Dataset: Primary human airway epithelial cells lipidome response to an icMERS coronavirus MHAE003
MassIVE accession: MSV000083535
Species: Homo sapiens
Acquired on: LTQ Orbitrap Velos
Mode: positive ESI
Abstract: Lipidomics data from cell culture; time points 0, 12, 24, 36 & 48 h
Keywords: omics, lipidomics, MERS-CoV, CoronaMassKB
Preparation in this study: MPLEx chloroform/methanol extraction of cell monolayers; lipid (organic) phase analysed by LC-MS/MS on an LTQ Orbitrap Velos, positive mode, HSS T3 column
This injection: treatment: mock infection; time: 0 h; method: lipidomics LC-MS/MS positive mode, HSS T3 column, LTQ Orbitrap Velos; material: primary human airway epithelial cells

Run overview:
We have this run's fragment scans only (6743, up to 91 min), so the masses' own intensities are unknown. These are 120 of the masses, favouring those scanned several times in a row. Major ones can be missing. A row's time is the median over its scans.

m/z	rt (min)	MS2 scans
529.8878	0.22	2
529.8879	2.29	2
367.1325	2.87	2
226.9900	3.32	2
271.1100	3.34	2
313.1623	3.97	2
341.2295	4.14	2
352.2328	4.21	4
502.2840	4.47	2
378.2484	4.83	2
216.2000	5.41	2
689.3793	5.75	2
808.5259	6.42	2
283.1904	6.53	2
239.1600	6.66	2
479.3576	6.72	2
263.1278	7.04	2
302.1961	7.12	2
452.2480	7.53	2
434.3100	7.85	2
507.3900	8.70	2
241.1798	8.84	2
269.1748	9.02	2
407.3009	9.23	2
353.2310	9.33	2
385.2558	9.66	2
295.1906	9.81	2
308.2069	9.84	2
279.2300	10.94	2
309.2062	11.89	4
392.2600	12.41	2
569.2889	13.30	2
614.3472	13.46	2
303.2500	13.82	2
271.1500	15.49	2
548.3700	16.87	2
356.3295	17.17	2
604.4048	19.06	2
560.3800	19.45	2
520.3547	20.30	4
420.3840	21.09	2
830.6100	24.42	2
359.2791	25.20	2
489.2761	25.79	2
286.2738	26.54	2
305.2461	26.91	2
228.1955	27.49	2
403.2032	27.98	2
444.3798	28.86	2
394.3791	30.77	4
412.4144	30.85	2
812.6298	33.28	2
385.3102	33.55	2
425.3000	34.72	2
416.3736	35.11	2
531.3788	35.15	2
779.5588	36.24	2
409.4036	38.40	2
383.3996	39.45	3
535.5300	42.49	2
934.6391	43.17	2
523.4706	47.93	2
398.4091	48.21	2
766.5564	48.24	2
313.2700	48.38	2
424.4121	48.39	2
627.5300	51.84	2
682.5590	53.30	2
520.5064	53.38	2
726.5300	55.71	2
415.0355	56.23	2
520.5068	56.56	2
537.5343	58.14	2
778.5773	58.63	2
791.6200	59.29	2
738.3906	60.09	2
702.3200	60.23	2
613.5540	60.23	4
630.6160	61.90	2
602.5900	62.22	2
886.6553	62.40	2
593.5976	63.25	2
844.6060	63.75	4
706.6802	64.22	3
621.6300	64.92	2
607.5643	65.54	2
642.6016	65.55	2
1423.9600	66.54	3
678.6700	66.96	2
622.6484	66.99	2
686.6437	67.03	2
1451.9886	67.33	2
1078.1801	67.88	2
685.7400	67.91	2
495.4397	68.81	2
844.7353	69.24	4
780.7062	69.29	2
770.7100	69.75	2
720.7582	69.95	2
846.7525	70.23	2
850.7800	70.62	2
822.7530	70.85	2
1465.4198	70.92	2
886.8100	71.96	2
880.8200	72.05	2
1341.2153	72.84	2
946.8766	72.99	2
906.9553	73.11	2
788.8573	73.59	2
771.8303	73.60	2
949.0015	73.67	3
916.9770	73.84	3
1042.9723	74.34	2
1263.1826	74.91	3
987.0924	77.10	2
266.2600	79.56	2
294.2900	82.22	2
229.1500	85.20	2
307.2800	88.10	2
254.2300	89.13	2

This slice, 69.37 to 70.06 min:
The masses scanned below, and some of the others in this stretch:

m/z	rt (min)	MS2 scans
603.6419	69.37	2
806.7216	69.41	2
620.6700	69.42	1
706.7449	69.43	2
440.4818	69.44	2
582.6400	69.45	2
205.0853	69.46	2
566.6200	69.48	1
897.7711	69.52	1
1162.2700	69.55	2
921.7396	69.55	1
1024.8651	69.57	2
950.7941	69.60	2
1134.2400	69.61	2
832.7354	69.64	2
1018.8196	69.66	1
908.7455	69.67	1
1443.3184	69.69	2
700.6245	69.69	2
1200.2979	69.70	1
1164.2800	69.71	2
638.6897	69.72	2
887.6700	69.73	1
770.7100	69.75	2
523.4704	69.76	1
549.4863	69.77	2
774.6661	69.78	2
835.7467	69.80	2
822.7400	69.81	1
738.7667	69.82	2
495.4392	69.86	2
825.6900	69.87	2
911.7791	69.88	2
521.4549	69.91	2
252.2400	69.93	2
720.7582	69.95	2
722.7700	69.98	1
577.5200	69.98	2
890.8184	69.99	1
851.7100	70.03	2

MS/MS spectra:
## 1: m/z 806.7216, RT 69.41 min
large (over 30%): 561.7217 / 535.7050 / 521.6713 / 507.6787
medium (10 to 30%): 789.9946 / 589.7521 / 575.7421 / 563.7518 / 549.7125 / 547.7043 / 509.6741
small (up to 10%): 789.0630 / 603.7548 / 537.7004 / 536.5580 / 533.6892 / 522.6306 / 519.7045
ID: Composition C50H96NO6+; not identified further. A better scan would help confirm this.

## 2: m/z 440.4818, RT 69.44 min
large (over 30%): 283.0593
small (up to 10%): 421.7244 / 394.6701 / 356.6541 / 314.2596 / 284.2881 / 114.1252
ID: Composition C29H62NO+; not identified further. A better scan would help confirm this. Some main peaks are unassigned, so the spectrum may be mixed.

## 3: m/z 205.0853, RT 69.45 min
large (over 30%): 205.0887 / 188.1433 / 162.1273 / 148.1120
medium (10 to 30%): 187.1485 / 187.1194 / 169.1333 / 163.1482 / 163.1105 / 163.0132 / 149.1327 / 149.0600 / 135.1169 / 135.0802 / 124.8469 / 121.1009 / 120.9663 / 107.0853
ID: Ion formula probably C12H13O3+. The call may need more than this one scan.

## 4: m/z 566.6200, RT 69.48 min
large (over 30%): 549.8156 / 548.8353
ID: Reads as inorganic or metal-containing ion. (p = 0.80)

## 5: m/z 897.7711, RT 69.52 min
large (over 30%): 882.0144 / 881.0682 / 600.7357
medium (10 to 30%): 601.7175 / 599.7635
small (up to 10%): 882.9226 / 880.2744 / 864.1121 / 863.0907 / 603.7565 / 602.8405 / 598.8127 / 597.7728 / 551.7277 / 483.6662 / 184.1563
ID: Composition C57H102NO6+; not identified further. What was isolated is the M+1 isotope of that ion.

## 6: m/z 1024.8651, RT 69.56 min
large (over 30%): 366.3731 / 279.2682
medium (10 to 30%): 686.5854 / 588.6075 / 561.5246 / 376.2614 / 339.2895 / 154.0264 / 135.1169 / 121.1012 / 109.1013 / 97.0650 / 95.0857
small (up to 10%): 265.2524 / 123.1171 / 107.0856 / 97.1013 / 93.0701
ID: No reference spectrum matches. No confident formula. Low-mass fragments fit 135.1169 C10H15+, 123.1171 C9H15+, 121.1012 C9H13+, 109.1013 C8H13+, 107.0856 C8H11+, 97.1013 C7H13+, 97.0650 C6H9O+, 95.0857 C7H11+, 93.0701 C7H9+.

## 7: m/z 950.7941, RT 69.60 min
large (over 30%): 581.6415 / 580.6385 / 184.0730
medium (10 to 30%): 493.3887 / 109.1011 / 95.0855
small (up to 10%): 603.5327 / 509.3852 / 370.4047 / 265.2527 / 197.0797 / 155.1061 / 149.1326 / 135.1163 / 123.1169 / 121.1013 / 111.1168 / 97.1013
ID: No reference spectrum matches. No confident formula. Low-mass fragments fit 135.1163 C10H15+, 121.1013 C9H13+, 109.1011 C8H13+, 97.1013 C7H13+, 95.0855 C7H11+.

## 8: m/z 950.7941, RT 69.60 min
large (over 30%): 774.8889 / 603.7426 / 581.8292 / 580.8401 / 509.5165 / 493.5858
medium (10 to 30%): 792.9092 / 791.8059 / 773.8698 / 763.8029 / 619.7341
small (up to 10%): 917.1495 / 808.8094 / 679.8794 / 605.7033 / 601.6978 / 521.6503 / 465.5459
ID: Ion formula probably C57H108NO9+. A better scan would help confirm this. Some main peaks are unassigned, so the spectrum may be mixed.

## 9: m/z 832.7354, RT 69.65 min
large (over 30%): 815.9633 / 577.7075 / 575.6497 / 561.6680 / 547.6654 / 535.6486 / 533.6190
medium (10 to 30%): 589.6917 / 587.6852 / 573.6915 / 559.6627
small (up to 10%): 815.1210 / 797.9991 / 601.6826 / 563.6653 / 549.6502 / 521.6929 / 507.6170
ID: Ion formula probably C52H98NO6+.

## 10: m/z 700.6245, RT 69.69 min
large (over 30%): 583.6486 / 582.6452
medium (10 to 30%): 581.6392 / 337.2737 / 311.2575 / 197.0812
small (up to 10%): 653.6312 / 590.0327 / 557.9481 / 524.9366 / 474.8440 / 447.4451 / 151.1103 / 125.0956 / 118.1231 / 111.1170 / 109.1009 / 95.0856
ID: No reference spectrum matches. No confident formula. Low-mass fragments fit 111.1170 C8H15+, 95.0856 C7H11+.

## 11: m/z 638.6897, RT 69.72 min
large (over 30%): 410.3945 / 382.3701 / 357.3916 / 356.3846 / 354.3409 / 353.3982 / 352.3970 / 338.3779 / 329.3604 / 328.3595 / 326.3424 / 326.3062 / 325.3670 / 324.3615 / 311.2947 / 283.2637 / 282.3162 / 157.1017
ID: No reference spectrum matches. No confident formula. Low-mass fragments fit 157.1017 C12H13+.

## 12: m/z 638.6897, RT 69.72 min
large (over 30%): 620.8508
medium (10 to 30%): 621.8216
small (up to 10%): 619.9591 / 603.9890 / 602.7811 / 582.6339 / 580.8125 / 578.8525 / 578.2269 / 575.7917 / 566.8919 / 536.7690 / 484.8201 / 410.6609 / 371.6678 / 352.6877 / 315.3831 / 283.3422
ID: Reads as inorganic or metal-containing ion. (p = 0.65)

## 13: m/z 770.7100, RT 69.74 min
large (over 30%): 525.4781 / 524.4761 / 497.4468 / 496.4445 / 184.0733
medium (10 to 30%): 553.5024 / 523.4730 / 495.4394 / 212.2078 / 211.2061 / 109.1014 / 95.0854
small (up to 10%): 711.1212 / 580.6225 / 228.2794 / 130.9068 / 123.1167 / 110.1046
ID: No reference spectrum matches. No confident formula. Low-mass fragments fit 123.1167 C9H15+, 109.1014 C8H13+, 95.0854 C7H11+.

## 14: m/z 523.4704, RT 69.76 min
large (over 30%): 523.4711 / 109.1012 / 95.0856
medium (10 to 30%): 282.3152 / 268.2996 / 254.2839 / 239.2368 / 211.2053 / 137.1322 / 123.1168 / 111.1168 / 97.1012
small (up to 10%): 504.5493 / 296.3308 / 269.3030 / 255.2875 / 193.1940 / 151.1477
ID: Ion formula probably C33H63O4+.
Assigned peaks: 523.4711: precursor; 239.2368: C16H31O+; 211.2053: C14H27O+; 151.1477: C11H19+; 137.1322: C10H17+; 123.1168: C9H15+; 111.1168: C8H15+; 109.1012: C8H13+; 97.1012: C7H13+; 95.0856: C7H11+

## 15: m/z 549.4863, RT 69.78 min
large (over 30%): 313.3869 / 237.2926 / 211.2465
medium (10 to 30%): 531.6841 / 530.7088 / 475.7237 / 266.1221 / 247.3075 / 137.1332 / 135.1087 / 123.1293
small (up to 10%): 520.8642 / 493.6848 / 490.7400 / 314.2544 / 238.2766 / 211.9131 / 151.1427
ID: Composition C35H65O4+; not identified further. A better scan would help confirm this.

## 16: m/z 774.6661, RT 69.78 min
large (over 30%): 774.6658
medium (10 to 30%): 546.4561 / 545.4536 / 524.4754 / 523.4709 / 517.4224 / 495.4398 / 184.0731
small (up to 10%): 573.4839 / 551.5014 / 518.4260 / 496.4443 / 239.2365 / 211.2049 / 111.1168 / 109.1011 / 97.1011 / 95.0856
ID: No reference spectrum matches. No confident formula. Low-mass fragments fit 111.1168 C8H15+, 109.1011 C8H13+, 97.1011 C7H13+, 95.0856 C7H11+.

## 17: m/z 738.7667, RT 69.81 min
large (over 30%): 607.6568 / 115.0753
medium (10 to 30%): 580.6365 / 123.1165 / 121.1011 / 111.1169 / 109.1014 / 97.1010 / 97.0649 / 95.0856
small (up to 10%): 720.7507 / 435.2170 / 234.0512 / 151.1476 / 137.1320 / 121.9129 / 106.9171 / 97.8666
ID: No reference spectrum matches. No confident formula. Low-mass fragments fit 151.1476 C11H19+, 137.1320 C10H17+, 123.1165 C9H15+, 121.1011 C9H13+, 111.1169 C8H15+, 109.1014 C8H13+, 97.1010 C7H13+, 95.0856 C7H11+.

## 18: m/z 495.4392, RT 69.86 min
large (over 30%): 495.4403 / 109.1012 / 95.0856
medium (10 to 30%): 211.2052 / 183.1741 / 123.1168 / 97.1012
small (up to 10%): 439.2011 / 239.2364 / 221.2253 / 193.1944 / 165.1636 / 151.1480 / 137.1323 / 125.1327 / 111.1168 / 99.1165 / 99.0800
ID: Ion formula probably C31H59O4+.
Assigned peaks: 495.4403: precursor; 239.2364: C16H31O+; 211.2052: C14H27O+; 193.1944: C14H25+; 183.1741: C12H23O+; 165.1636: C12H21+; 137.1323: C10H17+; 123.1168: C9H15+; 111.1168: C8H15+; 109.1012: C8H13+; 97.1012: C7H13+; 95.0856: C7H11+

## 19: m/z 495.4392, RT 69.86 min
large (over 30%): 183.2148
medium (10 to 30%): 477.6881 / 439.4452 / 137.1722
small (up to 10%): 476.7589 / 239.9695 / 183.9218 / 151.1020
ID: Composition C31H59O4+; not identified further. A better scan would help confirm this.

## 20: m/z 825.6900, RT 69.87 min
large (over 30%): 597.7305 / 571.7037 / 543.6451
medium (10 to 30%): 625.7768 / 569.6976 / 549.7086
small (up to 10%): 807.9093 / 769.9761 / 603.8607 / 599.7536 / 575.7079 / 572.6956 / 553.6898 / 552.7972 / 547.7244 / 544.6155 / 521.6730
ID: Composition C51H94NaO6+; not identified further. A better scan would help confirm this.

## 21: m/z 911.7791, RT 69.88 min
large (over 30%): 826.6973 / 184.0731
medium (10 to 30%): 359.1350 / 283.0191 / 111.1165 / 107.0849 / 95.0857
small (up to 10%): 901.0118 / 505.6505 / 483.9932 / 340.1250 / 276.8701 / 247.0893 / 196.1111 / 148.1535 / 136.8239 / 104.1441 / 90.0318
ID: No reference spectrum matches. No confident formula. Low-mass fragments fit 111.1165 C8H15+, 107.0849 C8H11+, 95.0857 C7H11+.

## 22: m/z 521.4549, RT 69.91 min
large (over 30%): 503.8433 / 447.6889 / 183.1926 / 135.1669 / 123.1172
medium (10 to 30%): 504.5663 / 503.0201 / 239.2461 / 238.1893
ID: Composition C33H61O4+; not identified further. A better scan would help confirm this.

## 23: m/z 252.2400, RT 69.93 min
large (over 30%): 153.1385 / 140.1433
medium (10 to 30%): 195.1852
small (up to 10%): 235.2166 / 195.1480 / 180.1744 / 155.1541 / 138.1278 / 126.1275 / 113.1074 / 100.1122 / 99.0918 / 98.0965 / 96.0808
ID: Ion C15H30N3+, likely [M+H]+ of C15H29N3; structure open. (p = 0.76).
Assigned peaks: 195.1852: C12H23N2+ loss of C3H7N; 180.1744: C12H22N+ loss of C3H8N2; 153.1385: C9H17N2+ loss of C6H13N; 140.1433: C9H18N+; 138.1278: C9H16N+; 98.0965: C6H12N+

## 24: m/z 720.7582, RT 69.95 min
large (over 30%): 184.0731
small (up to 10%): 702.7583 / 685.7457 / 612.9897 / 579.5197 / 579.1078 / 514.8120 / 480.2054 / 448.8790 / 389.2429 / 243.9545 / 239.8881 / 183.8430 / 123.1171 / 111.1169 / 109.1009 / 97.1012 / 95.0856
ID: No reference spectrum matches. No confident formula. Low-mass fragments fit 123.1171 C9H15+, 95.0856 C7H11+.

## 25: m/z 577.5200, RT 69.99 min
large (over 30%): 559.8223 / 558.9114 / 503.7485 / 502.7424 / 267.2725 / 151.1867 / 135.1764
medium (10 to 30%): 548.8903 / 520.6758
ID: Reads as inorganic or metal-containing ion. (p = 0.65)

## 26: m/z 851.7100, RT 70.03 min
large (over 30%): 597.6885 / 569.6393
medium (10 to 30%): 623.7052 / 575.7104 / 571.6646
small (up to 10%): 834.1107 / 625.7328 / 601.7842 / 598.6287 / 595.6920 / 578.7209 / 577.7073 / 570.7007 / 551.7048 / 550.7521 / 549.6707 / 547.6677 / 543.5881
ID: Composition C53H96NaO6+; not identified further. A better scan would help confirm this.

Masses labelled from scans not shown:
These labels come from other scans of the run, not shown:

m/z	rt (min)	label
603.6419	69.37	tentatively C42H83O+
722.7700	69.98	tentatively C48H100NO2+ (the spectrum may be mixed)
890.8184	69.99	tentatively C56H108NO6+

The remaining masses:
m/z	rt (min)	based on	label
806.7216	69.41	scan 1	probably C50H96NO6+
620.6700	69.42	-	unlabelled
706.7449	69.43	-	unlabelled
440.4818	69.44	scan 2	probably C29H62NO+ (the spectrum may be mixed)
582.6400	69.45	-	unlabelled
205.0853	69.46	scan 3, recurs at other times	tentatively C12H13O3+ (perhaps background, or a peak's tail)
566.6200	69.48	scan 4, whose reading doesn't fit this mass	unlabelled
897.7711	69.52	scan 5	perhaps an isotope peak of C57H102NO6+
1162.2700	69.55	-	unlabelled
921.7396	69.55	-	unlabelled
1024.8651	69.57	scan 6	unlabelled
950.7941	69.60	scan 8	tentatively C57H108NO9+ (the spectrum may be mixed)
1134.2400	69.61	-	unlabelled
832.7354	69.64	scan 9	tentatively C52H98NO6+
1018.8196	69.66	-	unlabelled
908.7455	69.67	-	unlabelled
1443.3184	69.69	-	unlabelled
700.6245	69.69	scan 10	unlabelled
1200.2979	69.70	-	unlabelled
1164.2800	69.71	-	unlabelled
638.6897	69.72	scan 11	unlabelled
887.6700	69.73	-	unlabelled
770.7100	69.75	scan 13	unlabelled
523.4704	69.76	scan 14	tentatively C33H63O4+
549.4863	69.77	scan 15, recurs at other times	probably C35H65O4+ (perhaps background, or a peak's tail)
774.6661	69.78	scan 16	unlabelled
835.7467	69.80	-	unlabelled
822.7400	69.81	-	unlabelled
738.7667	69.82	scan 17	unlabelled
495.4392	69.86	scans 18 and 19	tentatively C31H59O4+
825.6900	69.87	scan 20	probably C51H94NaO6+
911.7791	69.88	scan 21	unlabelled
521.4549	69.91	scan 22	probably C33H61O4+
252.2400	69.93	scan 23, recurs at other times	probably C15H29N3 [M+H]+ (perhaps background, or a peak's tail)
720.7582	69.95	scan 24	unlabelled
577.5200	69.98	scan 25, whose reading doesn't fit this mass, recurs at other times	unlabelled (perhaps background, or a peak's tail)
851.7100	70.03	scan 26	probably C53H96NaO6+